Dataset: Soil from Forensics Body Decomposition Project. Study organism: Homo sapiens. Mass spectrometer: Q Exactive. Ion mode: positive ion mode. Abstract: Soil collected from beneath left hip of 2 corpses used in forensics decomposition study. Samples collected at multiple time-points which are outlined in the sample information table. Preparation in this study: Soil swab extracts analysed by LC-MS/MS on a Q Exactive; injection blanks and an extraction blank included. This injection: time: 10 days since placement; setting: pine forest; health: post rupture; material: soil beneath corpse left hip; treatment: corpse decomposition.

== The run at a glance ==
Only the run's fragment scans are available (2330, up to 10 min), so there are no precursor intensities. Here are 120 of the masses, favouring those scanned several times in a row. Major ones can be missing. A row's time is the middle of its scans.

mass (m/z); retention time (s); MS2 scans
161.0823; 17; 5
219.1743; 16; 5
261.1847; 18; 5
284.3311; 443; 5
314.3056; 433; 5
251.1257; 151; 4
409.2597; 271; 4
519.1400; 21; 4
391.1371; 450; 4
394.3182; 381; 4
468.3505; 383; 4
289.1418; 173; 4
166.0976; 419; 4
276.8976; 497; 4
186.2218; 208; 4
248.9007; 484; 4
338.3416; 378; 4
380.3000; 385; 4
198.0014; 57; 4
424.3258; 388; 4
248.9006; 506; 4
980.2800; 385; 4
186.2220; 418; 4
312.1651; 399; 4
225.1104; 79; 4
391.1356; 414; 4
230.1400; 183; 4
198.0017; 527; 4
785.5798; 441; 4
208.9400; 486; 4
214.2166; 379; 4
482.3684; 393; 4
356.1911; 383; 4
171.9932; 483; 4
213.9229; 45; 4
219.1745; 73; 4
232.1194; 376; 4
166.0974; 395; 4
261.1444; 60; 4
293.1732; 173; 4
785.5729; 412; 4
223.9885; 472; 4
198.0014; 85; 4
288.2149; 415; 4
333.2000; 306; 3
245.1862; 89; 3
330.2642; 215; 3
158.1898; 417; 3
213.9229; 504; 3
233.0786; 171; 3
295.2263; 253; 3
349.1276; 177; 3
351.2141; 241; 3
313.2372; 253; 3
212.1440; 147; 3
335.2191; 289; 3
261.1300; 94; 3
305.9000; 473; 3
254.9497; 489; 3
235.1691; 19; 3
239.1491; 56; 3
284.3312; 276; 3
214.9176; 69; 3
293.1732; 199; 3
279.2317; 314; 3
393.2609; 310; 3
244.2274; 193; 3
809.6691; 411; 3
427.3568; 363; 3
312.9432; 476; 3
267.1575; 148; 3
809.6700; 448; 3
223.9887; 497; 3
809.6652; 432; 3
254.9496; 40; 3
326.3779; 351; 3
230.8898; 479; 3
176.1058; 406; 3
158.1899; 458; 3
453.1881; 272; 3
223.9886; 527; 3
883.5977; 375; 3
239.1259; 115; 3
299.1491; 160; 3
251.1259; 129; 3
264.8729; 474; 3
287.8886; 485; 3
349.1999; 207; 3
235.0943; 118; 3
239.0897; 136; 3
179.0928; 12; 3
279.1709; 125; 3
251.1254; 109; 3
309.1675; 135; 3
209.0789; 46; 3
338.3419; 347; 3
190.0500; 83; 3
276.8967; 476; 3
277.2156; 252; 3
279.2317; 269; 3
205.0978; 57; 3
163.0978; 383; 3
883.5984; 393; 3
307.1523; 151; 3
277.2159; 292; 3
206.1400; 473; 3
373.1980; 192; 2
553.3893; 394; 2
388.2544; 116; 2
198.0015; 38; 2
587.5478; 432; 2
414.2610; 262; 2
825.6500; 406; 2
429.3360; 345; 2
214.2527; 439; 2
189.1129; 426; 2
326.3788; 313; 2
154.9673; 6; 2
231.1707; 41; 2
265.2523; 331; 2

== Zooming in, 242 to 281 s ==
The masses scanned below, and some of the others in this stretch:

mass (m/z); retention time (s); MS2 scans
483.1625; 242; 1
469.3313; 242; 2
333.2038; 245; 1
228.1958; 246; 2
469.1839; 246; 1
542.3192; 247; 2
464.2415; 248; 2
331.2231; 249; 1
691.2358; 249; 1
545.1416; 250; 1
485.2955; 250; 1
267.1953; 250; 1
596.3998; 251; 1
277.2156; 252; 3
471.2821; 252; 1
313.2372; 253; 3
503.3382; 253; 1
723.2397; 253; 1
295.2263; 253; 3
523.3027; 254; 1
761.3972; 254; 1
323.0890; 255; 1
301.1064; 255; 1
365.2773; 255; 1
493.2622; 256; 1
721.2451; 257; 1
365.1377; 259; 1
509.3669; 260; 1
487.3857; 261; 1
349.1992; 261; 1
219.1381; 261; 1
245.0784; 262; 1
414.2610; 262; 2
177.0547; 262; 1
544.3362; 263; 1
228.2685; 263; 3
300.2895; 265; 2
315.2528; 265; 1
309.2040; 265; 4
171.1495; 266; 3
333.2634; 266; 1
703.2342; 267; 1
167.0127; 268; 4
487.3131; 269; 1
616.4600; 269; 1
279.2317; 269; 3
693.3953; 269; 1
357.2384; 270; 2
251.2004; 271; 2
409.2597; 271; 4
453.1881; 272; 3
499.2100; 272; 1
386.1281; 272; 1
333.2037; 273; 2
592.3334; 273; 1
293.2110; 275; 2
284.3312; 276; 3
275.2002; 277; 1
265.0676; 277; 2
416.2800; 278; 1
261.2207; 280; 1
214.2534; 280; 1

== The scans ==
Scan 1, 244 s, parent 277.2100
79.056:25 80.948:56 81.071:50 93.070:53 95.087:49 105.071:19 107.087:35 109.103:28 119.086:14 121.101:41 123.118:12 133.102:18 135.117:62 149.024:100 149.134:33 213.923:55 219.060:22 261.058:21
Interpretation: Unknown.

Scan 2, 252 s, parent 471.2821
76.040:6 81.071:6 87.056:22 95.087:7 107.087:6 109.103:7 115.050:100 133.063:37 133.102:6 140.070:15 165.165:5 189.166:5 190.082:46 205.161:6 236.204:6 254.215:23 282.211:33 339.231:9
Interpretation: By mass alone: 133.102 C10H13+, 115.050 C4H7N2O2+, 107.087 C8H11+, 87.056 C3H7N2O+, 76.040 C2H6NO2+.

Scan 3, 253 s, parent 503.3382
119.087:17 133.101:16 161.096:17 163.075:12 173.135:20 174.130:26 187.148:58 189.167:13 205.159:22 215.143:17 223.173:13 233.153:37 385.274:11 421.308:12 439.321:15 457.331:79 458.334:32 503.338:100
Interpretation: C30H47O6+; most likely C30H46O6 as [M+H]+. No structure assigned. Confidence 0.95. Likely class: Prenol lipids.
Peaks:
- 503.338: C30H47O6+ precursor
- 457.331: C29H45O4+ (CH2O2 lost)
- 439.321: C29H43O3+ (CH2O2 + H2O lost)
- 385.274: C25H37O3+
- 233.153: C15H21O2+
- 215.143: C15H19O+
- 205.159: C14H21O+
- 187.148: C14H19+
- 163.075: C10H11O2+
- 161.096: C11H13O+
- 133.101: C10H13+

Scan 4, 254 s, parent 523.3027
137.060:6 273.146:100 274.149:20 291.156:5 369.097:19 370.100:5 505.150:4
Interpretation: Best ion formula, uncertain: C30H44NaO6+. Confidence 0.81.
Peaks:
- 291.156: C15H24NaO4+
- 273.146: C15H22NaO3+
- 137.060: C8H9O2+

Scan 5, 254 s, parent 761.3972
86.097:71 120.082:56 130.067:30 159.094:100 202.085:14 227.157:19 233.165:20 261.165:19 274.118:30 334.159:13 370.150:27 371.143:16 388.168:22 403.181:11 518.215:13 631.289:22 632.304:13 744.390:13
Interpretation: C39H53N8O8+; most likely C39H52N8O8 as [M+H]+. No structure assigned. Confidence 0.96. Likely class: Carboxylic acids and derivatives.
Peaks:
- 334.159: C25H20N+
- 274.118: C14H16N3O3+
- 261.165: C20H21+
- 233.165: C14H21N2O+
- 86.097: C5H12N+

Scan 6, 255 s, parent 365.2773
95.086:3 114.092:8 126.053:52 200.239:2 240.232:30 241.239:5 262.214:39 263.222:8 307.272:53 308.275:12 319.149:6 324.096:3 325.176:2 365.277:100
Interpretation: [M+Na]+ of C19H38N2O3: Lauramidopropyl betaine, CCCCCCCCCCCC(=O)NCCC[N+](C)(C)CC(=O)[O-], or an isomer much like it. Confidence 0.91. Likely class: Carboxylic acids and derivatives.
Peaks:
- 365.277: C19H38N2NaO3+ precursor
- 307.272: C17H36N2NaO+ (C2H2O2 lost)
- 262.214: C15H29NNaO+
- 240.232: C15H30NO+
- 200.239: C13H30N+
- 126.053: C4H9NNaO2+
- 114.092: C6H12NO+
- 95.086: C7H11+

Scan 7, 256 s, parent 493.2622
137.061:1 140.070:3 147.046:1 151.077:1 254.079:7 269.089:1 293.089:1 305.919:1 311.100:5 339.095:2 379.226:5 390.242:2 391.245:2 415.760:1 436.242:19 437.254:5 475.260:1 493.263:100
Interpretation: By mass alone: 151.077 C9H11O2+, 137.061 C8H9O2+.

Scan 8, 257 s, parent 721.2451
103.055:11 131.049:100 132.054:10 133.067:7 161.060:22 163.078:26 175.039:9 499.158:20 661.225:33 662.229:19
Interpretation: Mass differences fit C2H4O2 to 661.225. By mass alone: 103.055 C8H7+.

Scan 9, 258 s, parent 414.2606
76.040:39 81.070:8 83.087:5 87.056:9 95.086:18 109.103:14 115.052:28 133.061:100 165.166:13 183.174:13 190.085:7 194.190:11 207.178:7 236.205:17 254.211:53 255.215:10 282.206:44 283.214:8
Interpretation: By mass alone: 95.086 C7H11+, 87.056 C3H7N2O+, 81.070 C6H9+, 76.040 C2H6NO2+.

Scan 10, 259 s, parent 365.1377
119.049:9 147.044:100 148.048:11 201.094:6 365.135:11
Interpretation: Formula candidates: C14H25N2O7S+ 0.11.

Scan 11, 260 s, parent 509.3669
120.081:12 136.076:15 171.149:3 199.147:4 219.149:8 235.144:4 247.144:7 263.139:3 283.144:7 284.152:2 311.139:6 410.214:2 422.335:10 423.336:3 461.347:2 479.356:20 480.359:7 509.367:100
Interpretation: Mass differences fit CH2O to 479.356. By mass alone: 120.081 C8H10N+. Commonly read as 120.081 (phenylalanine immonium), though other structures fit.

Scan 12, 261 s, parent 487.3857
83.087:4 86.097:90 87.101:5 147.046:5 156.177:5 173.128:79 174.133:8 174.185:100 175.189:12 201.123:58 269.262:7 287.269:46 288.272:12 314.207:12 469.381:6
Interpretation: By mass alone: 174.185 C10H24NO+, 86.097 C5H12N+. Commonly read as 86.097 (leucine or isoleucine immonium), though other structures fit. Formula candidates: C25H51N4O5+ 0.13.

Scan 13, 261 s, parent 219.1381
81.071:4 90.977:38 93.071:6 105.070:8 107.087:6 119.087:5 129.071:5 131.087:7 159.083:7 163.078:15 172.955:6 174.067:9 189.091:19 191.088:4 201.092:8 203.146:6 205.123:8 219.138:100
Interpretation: Best ion formula, uncertain: C14H19O2+.

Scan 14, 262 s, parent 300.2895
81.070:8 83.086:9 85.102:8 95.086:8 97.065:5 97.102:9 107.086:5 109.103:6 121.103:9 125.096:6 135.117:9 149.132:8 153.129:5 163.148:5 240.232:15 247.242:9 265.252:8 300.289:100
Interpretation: Ion formula C18H38NO2+; adduct and structure open. Confidence 0.96.
Peaks:
- 300.289: C18H38NO2+ precursor
- 265.252: C18H33O+ (H2O + NH3 lost)
- 247.242: C18H31+ (2 H2O + NH3 lost)
- 240.232: C15H30NO+ (C3H8O lost)
- 163.148: C12H19+
- 149.132: C11H17+
- 135.117: C10H15+
- 125.096: C8H13O+
- 107.086: C8H11+
- 97.102: C7H13+
- 97.065: C6H9O+
- 95.086: C7H11+
- 85.102: C6H13+
- 83.086: C6H11+
- 81.070: C6H9+
Chance of each structure for C18H37NO2 [M+H]+:
- 18-aminooctadecanoic acid, NCCCCCCCCCCCCCCCCCC(=O)O, p=24%
- 17-aminooctadecanoic acid, CC(N)CCCCCCCCCCCCCCCC(=O)O, p=7%
- 8-aminooctadecanoic acid, CCCCCCCCCCC(N)CCCCCCC(=O)O, p=4%
- 12-amino-octadecanoic acid, CCCCCCC(N)CCCCCCCCCCC(=O)O, p=3%
- other, p=62%

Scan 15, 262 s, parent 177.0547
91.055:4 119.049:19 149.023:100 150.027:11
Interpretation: Ion formula C10H9O3+; adduct and structure open. Confidence 0.96.
Peaks:
- 149.023: C8H5O3+ (C2H4 lost)
- 119.049: C8H7O+ (C2H2O2 lost)
- 91.055: C7H7+ (C3H2O3 lost)

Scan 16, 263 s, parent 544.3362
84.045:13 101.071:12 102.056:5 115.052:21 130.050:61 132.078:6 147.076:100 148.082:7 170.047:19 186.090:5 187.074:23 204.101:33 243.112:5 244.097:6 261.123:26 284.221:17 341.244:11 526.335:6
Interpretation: By mass alone: 147.076 C5H11N2O3+, 130.050 C5H8NO3+, 101.071 C4H9N2O+, 84.045 C4H6NO+.

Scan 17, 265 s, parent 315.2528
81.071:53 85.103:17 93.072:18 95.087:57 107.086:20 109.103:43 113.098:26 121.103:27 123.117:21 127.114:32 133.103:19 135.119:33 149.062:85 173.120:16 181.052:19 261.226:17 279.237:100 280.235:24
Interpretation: Ion formula C18H35O4+; adduct and structure open. This ion alone may not settle the call. Some main peaks are unassigned, so the spectrum may be mixed.

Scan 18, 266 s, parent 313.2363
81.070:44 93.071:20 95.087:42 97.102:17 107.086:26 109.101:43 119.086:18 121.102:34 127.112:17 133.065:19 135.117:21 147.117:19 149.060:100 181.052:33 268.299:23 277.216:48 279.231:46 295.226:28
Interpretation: Ion formula C18H33O4+; adduct and structure open. Confidence 1.00.
Peaks:
- 295.226: C18H31O3+ (H2O lost)
- 277.216: C18H29O2+ (2 H2O lost)
- 149.060: C9H9O2+
- 147.117: C11H15+
- 135.117: C10H15+
- 133.065: C9H9O+
- 127.112: C8H15O+
- 121.102: C9H13+
- 119.086: C9H11+
- 109.101: C8H13+
- 107.086: C8H11+
- 97.102: C7H13+
- 81.070: C6H9+

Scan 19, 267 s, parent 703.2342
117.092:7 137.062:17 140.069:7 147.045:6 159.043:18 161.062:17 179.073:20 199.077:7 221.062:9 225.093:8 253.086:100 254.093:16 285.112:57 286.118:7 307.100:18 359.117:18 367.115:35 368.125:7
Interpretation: By mass alone: 117.092 C6H13O2+.

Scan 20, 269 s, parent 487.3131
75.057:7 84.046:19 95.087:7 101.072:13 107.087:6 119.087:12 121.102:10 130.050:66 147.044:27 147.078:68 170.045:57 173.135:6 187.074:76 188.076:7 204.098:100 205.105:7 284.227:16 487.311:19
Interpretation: By mass alone: 130.050 C5H8NO3+, 121.102 C9H13+, 95.087 C7H11+.

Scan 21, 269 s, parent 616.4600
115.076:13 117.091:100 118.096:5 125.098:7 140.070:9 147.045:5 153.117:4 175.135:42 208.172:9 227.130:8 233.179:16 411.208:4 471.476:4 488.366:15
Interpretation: Ion formula C30H66NO11+; adduct and structure open. Confidence 0.90. Likely class: Organooxygen compounds.
Peaks:
- 233.179: C15H23NO+•
- 175.135: C12H17N+•
- 147.045: C9H7O2+
- 117.091: C6H13O2+
- 115.076: C6H11O2+

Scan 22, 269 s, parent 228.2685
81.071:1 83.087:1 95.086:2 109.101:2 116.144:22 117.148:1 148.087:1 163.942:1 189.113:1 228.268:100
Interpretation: Ion formula C15H34N+; adduct and structure open. Confidence 0.98. Likely class: Organonitrogen compounds.
Peaks:
- 228.268: C15H34N+ precursor
- 116.144: C7H18N+

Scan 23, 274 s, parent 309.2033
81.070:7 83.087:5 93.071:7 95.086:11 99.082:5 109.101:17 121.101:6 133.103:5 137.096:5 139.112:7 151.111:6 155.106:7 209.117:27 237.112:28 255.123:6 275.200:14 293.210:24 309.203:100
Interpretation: Best ion formula, uncertain: C16H30NaO4+. This ion alone may not settle the call.

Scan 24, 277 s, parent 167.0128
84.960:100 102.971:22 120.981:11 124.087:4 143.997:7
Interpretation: Likely calcium adduct ion: CaC5H7N2O2+. Confidence 0.89.

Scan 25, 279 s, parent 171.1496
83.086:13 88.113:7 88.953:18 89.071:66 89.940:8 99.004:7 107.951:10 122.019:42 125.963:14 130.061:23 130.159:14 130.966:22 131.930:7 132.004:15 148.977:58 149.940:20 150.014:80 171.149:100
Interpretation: Best ion formula, uncertain: C9H19N2O+. This spectrum alone may not be enough to confirm it. Some main peaks are unassigned, so the spectrum may be mixed.

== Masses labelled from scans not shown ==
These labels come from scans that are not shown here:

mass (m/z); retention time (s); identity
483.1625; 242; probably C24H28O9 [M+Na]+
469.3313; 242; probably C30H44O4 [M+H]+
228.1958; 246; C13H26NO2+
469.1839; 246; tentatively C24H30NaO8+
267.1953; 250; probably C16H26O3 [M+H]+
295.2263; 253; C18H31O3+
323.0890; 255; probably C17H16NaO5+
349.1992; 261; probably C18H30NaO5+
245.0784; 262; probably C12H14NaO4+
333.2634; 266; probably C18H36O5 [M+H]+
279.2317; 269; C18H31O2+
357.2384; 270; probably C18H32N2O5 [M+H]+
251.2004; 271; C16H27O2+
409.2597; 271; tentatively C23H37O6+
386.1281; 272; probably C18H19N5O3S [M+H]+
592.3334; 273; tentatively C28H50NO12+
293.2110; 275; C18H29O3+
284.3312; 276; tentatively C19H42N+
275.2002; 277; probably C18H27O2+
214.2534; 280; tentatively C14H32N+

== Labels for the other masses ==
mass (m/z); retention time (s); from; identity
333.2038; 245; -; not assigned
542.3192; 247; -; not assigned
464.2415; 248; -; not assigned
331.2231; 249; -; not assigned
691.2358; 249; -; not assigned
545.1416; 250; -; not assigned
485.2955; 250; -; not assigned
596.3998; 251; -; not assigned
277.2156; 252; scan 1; not assigned
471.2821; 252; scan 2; not assigned
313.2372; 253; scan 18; C18H33O4+
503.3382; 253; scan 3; probably C30H46O6 [M+H]+
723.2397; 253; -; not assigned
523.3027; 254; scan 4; tentatively C30H44NaO6+
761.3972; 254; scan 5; probably C39H52N8O8 [M+H]+
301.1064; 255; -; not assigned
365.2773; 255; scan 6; Lauramidopropyl betaine or an isomer, C19H38N2O3 [M+Na]+, usually a lab contaminant
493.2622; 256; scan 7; not assigned
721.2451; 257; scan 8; not assigned
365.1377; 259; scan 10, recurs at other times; not assigned (perhaps background, or a peak's tail)
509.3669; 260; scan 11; not assigned
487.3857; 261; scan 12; not assigned
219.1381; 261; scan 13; tentatively C14H19O2+
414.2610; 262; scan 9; not assigned
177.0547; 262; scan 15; C10H9O3+
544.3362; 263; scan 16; not assigned
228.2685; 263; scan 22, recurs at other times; C15H34N+ (perhaps background, or a peak's tail)
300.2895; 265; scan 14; C18H38NO2+
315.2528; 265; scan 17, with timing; probably [M+H-H2O]+ of the molecule that gives 333.2634 (C18H36O5)
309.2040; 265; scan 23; tentatively C16H30NaO4+
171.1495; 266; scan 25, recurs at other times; tentatively C9H19N2O+ (the spectrum may be mixed) (perhaps background, or a peak's tail)
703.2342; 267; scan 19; not assigned
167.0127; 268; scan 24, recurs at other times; probably a calcium adduct ion (perhaps background, or a peak's tail)
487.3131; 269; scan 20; not assigned
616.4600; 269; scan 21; C30H66NO11+
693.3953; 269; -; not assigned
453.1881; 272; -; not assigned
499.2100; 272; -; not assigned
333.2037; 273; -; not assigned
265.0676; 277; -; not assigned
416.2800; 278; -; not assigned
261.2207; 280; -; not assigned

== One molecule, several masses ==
- At 266 s, 2 masses probably come from one molecule, C18H36O5: 333.2634 [M+H]+ and 315.2528 [M+H-H2O]+.